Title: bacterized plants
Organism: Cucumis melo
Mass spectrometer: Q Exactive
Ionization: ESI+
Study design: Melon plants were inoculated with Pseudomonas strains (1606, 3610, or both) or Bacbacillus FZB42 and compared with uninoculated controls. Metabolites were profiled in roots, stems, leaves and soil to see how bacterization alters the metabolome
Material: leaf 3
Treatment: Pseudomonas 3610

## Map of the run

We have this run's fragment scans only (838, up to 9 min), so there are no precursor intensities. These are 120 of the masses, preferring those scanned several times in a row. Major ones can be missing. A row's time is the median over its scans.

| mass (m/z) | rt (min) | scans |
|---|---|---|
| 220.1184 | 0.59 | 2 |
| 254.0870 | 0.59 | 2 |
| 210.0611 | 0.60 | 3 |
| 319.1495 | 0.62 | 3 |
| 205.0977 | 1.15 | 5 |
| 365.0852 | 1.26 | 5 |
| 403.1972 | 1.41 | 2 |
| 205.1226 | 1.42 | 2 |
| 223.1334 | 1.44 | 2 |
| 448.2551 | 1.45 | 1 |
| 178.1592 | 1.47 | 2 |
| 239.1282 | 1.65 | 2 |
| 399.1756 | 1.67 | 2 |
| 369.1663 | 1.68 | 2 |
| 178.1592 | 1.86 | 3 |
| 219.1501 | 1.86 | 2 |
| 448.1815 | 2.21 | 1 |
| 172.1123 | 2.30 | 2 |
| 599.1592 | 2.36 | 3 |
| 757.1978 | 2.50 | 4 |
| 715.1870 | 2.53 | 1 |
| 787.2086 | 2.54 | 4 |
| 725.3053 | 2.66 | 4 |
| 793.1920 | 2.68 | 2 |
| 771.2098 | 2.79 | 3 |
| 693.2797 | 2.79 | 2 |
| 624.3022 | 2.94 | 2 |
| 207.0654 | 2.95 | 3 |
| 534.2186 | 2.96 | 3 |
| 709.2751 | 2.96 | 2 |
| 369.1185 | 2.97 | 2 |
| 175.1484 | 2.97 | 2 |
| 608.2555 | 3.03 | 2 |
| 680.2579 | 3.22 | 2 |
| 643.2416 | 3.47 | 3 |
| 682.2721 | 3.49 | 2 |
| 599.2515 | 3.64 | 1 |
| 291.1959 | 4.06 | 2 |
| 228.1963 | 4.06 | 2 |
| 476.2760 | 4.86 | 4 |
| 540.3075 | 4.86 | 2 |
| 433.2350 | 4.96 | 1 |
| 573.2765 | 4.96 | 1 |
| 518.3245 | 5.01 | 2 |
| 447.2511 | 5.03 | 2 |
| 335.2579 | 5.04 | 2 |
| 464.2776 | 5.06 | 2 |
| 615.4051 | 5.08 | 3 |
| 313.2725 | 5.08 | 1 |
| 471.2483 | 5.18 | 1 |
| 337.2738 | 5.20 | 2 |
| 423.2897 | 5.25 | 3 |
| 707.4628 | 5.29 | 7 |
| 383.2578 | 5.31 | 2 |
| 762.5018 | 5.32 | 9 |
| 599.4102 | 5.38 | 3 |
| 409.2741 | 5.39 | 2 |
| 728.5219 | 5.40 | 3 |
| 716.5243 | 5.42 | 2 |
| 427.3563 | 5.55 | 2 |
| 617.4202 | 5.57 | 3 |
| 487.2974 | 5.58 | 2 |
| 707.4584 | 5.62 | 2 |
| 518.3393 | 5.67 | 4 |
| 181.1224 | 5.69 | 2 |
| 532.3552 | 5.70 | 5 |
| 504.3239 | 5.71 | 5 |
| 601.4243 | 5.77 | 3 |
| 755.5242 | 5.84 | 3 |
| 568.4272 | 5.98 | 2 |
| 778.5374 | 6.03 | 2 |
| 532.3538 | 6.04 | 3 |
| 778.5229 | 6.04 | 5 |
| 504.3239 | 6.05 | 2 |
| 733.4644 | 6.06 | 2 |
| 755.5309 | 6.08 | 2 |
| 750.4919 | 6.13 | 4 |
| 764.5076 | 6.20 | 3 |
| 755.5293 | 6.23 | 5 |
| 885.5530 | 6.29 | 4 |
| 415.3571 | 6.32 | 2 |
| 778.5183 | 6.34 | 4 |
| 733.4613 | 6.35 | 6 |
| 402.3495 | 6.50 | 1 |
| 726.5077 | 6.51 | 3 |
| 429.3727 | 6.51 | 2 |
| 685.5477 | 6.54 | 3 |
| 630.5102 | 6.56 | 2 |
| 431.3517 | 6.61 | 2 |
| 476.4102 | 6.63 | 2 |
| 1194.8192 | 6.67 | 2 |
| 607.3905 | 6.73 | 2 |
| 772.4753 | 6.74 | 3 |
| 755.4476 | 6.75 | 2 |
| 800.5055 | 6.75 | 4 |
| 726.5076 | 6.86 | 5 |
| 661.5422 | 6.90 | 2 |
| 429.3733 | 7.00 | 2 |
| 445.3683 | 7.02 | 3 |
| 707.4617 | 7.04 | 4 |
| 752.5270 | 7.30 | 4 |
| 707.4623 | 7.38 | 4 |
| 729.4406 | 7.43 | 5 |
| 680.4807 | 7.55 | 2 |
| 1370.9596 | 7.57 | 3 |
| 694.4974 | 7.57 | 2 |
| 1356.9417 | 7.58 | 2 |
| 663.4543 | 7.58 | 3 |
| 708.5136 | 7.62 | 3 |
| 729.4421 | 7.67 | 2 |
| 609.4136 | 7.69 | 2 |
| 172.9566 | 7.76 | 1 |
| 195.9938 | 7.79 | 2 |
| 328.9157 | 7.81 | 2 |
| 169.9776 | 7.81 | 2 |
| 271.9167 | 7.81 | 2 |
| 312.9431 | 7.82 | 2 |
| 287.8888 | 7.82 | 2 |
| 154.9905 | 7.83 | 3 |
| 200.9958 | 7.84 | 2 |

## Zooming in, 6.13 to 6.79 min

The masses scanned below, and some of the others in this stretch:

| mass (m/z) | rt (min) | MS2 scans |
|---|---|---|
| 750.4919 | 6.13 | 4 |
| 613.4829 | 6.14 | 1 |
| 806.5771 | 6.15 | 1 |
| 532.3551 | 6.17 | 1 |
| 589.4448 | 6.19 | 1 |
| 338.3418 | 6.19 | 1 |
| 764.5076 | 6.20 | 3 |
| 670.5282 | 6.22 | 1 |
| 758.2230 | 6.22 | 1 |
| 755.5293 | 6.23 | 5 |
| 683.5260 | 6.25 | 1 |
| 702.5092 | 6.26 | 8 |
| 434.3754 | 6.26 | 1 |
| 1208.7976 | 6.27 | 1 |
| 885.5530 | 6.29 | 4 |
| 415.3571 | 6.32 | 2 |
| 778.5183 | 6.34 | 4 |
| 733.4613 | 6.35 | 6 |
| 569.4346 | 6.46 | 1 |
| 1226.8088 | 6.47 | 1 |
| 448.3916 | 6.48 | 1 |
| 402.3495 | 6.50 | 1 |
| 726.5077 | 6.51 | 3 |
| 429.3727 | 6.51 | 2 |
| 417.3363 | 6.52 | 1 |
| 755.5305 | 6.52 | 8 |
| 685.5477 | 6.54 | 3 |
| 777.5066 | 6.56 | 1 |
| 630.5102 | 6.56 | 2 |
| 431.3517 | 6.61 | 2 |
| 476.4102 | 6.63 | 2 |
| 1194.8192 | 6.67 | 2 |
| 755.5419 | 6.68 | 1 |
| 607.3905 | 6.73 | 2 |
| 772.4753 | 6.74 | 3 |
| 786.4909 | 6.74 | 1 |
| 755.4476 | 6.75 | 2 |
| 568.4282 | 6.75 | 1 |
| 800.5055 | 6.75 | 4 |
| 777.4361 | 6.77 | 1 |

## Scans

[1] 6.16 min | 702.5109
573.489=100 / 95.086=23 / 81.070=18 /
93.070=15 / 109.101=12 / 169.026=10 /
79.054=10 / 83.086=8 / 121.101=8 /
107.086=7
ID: [M+NH4]+ of C38H69O8P; a weak lead is CCC=CCC=CCC=CCCCCCCCC(=O)OC(COC(=O)CCCCCCCCCCCCCCC)COP(=O)(O)OC or something close to it. Class: Glycerophospholipids.
Peak formulas, by exact mass:
79.054: C6H7+
81.070: C6H9+
83.086: C6H11+
93.070: C7H9+
95.086: C7H11+
107.086: C8H11+
109.101: C8H13+
121.101: C9H13+
169.026: C4H10O5P+
573.489: C37H65O4+

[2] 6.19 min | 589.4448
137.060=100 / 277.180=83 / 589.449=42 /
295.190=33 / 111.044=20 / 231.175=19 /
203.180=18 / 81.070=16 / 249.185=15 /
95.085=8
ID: Tentative formulas, best first: C36H61O6+, score 0.25. Small ions: 111.044 C6H7O2+, 95.085 C7H11+, 81.070 C6H9+.

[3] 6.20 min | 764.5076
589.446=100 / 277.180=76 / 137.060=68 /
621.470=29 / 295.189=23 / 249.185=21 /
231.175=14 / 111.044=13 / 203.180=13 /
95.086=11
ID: Small ions: 111.044 C6H7O2+, 95.086 C7H11+.

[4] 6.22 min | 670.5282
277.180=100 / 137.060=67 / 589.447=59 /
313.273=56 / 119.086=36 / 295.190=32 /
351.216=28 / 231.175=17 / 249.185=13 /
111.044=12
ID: Tentative formulas, best first: C38H72NO8+, score 0.25. Small ions: 119.086 C9H11+, 111.044 C6H7O2+.

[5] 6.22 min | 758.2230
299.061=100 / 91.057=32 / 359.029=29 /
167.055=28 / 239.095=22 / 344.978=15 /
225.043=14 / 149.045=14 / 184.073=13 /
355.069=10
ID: Reads as siloxane background ion.

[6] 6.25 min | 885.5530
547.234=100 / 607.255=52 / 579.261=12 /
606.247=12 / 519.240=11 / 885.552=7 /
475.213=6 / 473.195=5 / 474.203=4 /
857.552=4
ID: [M+H]+ of C55H72N4O6; a weak lead is Pheophytin-b, C=Cc1c(C)c2cc3nc(c4c5[nH]c(cc6nc(cc1[nH]2)C(C=O)=C6CC)c(C)c5C(=O)C4C(=O)OC)C(CCC(=O)OCC=C(C)CCCC(C)CCCC(C)CCCC(C)C)C3C or something close to it. Class: Tetrapyrroles and derivatives.
Peak formulas, by exact mass:
473.195: C29H29O6+
474.203: C27H28N3O5+
519.240: C32H31N4O3+
547.234: C33H31N4O4+
579.261: C34H35N4O5+
606.247: C35H34N4O6+•
607.255: C35H35N4O6+
885.552: C55H73N4O6+ (precursor)

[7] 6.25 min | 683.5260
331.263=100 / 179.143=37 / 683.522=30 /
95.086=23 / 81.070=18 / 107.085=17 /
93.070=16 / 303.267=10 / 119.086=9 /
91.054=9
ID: Tentative formulas, best first: C43H71O6+, score 0.82. The first would be C43H70O6 as [M+H]+. If C43H71O6+: peaks explained: 331.263 C22H35O2+, 303.267 C21H35O+, 179.143 C12H19O+, 119.086 C9H11+, 107.085 C8H11+, 95.086 C7H11+, 93.070 C7H9+, 91.054 C7H7+, 81.070 C6H9+.

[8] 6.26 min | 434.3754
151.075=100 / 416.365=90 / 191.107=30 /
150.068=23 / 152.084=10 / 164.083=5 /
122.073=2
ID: Tentative formulas, best first: C26H48N3O2+, score 0.83. The first would be C26H47N3O2 as [M+H]+. If C26H48N3O2+: peaks explained: 416.365 C26H46N3O+, 191.107 C12H15O2+, 151.075 C9H11O2+. Mass differences fit H2O to 416.365.

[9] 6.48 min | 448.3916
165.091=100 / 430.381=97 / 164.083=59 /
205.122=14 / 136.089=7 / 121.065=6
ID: Tentative formulas, best first: C25H55NO3P+, score 0.21. Mass differences fit H2O to 430.381. Small ions: 121.065 C8H9O+.

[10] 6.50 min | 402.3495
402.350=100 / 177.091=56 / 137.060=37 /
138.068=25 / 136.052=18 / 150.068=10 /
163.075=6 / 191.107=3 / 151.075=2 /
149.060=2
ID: Tentative formulas, best first: C23H49NO2P+, score 0.17.

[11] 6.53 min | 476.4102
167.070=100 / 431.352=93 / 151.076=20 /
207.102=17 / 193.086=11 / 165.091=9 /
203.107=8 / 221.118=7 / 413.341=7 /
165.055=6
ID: Tentative composition C30H54NO3+. This spectrum alone may not be enough to confirm it.
Peak formulas, by exact mass:
151.076: C9H11O2+
165.055: C9H9O3+
165.091: C10H13O2+
167.070: C9H11O3+
193.086: C11H13O3+
203.107: C13H15O2+
207.102: C12H15O3+
221.118: C13H17O3+
413.341: C28H45O2+
431.352: C28H47O3+ (C2H7N lost)

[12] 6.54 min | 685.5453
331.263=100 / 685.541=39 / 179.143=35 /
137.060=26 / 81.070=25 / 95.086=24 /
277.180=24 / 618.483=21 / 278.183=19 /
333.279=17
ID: Tentative composition C39H74NO8+. The selected precursor is its M+1 isotope peak.

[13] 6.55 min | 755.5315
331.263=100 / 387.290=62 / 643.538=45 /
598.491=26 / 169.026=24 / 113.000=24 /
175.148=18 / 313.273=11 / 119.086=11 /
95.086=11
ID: Tentative formulas, best first: C41H76N2O8P+, score 0.08. Small ions: 119.086 C9H11+, 95.086 C7H11+.

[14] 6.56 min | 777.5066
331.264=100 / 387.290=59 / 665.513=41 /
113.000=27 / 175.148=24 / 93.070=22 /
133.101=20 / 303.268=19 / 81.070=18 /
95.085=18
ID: Small ions: 133.101 C10H13+, 95.085 C7H11+, 93.070 C7H9+, 81.070 C6H9+.

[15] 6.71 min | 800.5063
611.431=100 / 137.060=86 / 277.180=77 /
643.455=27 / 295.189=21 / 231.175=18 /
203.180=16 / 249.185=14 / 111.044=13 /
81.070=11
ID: Small ions: 111.044 C6H7O2+, 81.070 C6H9+.

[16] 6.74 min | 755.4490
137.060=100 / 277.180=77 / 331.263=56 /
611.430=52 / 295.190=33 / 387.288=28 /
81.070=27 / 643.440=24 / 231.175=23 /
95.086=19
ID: Small ions: 95.086 C7H11+, 81.070 C6H9+.

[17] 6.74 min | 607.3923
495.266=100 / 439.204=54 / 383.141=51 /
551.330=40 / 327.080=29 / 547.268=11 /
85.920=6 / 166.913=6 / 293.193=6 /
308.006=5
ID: C38H56O4P+; most likely C38H55O4P as [M+H]+. No structure assigned.
Peak formulas, by exact mass:
383.141: C22H24O4P+
439.204: C26H32O4P+
495.266: C30H40O4P+
551.330: C34H48O4P+ (C4H8 lost)
Candidates for C38H55O4P [M+H]+, with the chance of each:
0.16 CC(C)(C)c1ccc(OP(=O)(Oc2ccc(C(C)(C)C)cc2C(C)(C)C)Oc2ccc(C(C)(C)C)cc2C(C)(C)C)cc1 (in silico)
0.04 (2-tert-butylphenyl) bis(2,4-ditert-butylphenyl) phosphate, CC(C)(C)c1ccc(OP(=O)(Oc2ccccc2C(C)(C)C)Oc2ccc(C(C)(C)C)cc2C(C)(C)C)c(C(C)(C)C)c1
0.80 none of these

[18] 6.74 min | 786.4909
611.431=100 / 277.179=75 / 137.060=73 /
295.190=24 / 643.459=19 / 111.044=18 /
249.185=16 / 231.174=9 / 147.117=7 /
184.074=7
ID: Small ions: 147.117 C11H15+, 111.044 C6H7O2+.

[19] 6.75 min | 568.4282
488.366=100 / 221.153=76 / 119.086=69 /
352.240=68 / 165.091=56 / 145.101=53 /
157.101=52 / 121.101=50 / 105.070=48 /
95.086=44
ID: Tentative composition C36H59NO2P+. Another ion of the same compound would help confirm this.

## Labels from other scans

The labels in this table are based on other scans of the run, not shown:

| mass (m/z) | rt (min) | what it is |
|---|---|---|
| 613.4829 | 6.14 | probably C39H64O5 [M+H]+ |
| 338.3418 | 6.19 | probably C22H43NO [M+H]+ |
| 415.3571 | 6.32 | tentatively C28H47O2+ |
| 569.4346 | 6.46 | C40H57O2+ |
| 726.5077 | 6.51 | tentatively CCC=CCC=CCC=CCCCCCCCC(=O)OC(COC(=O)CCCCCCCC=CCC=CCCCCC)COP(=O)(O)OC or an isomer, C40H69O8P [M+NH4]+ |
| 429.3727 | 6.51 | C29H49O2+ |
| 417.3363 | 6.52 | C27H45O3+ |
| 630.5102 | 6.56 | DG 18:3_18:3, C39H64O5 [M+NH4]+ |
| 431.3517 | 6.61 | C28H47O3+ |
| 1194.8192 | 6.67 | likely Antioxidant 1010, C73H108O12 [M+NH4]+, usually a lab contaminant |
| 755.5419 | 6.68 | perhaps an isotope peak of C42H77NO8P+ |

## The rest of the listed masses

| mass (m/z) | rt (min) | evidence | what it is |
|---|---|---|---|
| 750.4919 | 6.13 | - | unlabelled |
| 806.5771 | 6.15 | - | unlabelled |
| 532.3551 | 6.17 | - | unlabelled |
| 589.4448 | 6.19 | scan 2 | unlabelled |
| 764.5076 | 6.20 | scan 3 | unlabelled |
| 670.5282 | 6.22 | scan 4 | unlabelled |
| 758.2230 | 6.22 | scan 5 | probably a siloxane background ion |
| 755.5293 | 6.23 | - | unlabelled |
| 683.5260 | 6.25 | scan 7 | unlabelled |
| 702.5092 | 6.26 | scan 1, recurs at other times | tentatively CCC=CCC=CCC=CCCCCCCCC(=O)OC(COC(=O)CCCCCCCCCCCCCCC)COP(=O)(O)OC or an isomer, C38H69O8P [M+NH4]+ (perhaps background, or a peak's tail) |
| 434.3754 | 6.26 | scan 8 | unlabelled |
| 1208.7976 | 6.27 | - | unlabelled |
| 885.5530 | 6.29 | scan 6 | tentatively Pheophytin-b or an isomer, C55H72N4O6 [M+H]+ |
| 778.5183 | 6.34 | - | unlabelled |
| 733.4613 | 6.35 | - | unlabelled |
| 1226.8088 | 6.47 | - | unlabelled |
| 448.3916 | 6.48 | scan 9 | unlabelled |
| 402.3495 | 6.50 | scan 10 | unlabelled |
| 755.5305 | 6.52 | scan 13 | unlabelled |
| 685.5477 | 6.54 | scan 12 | perhaps an isotope peak of C39H74NO8+ |
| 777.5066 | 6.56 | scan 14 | unlabelled |
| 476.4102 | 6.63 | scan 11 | tentatively C30H54NO3+ |
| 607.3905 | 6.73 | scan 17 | probably C38H55O4P [M+H]+ |
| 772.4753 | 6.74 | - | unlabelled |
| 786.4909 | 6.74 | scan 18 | unlabelled |
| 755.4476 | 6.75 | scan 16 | unlabelled |
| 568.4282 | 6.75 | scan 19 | tentatively C36H59NO2P+ |
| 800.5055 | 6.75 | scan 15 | unlabelled |
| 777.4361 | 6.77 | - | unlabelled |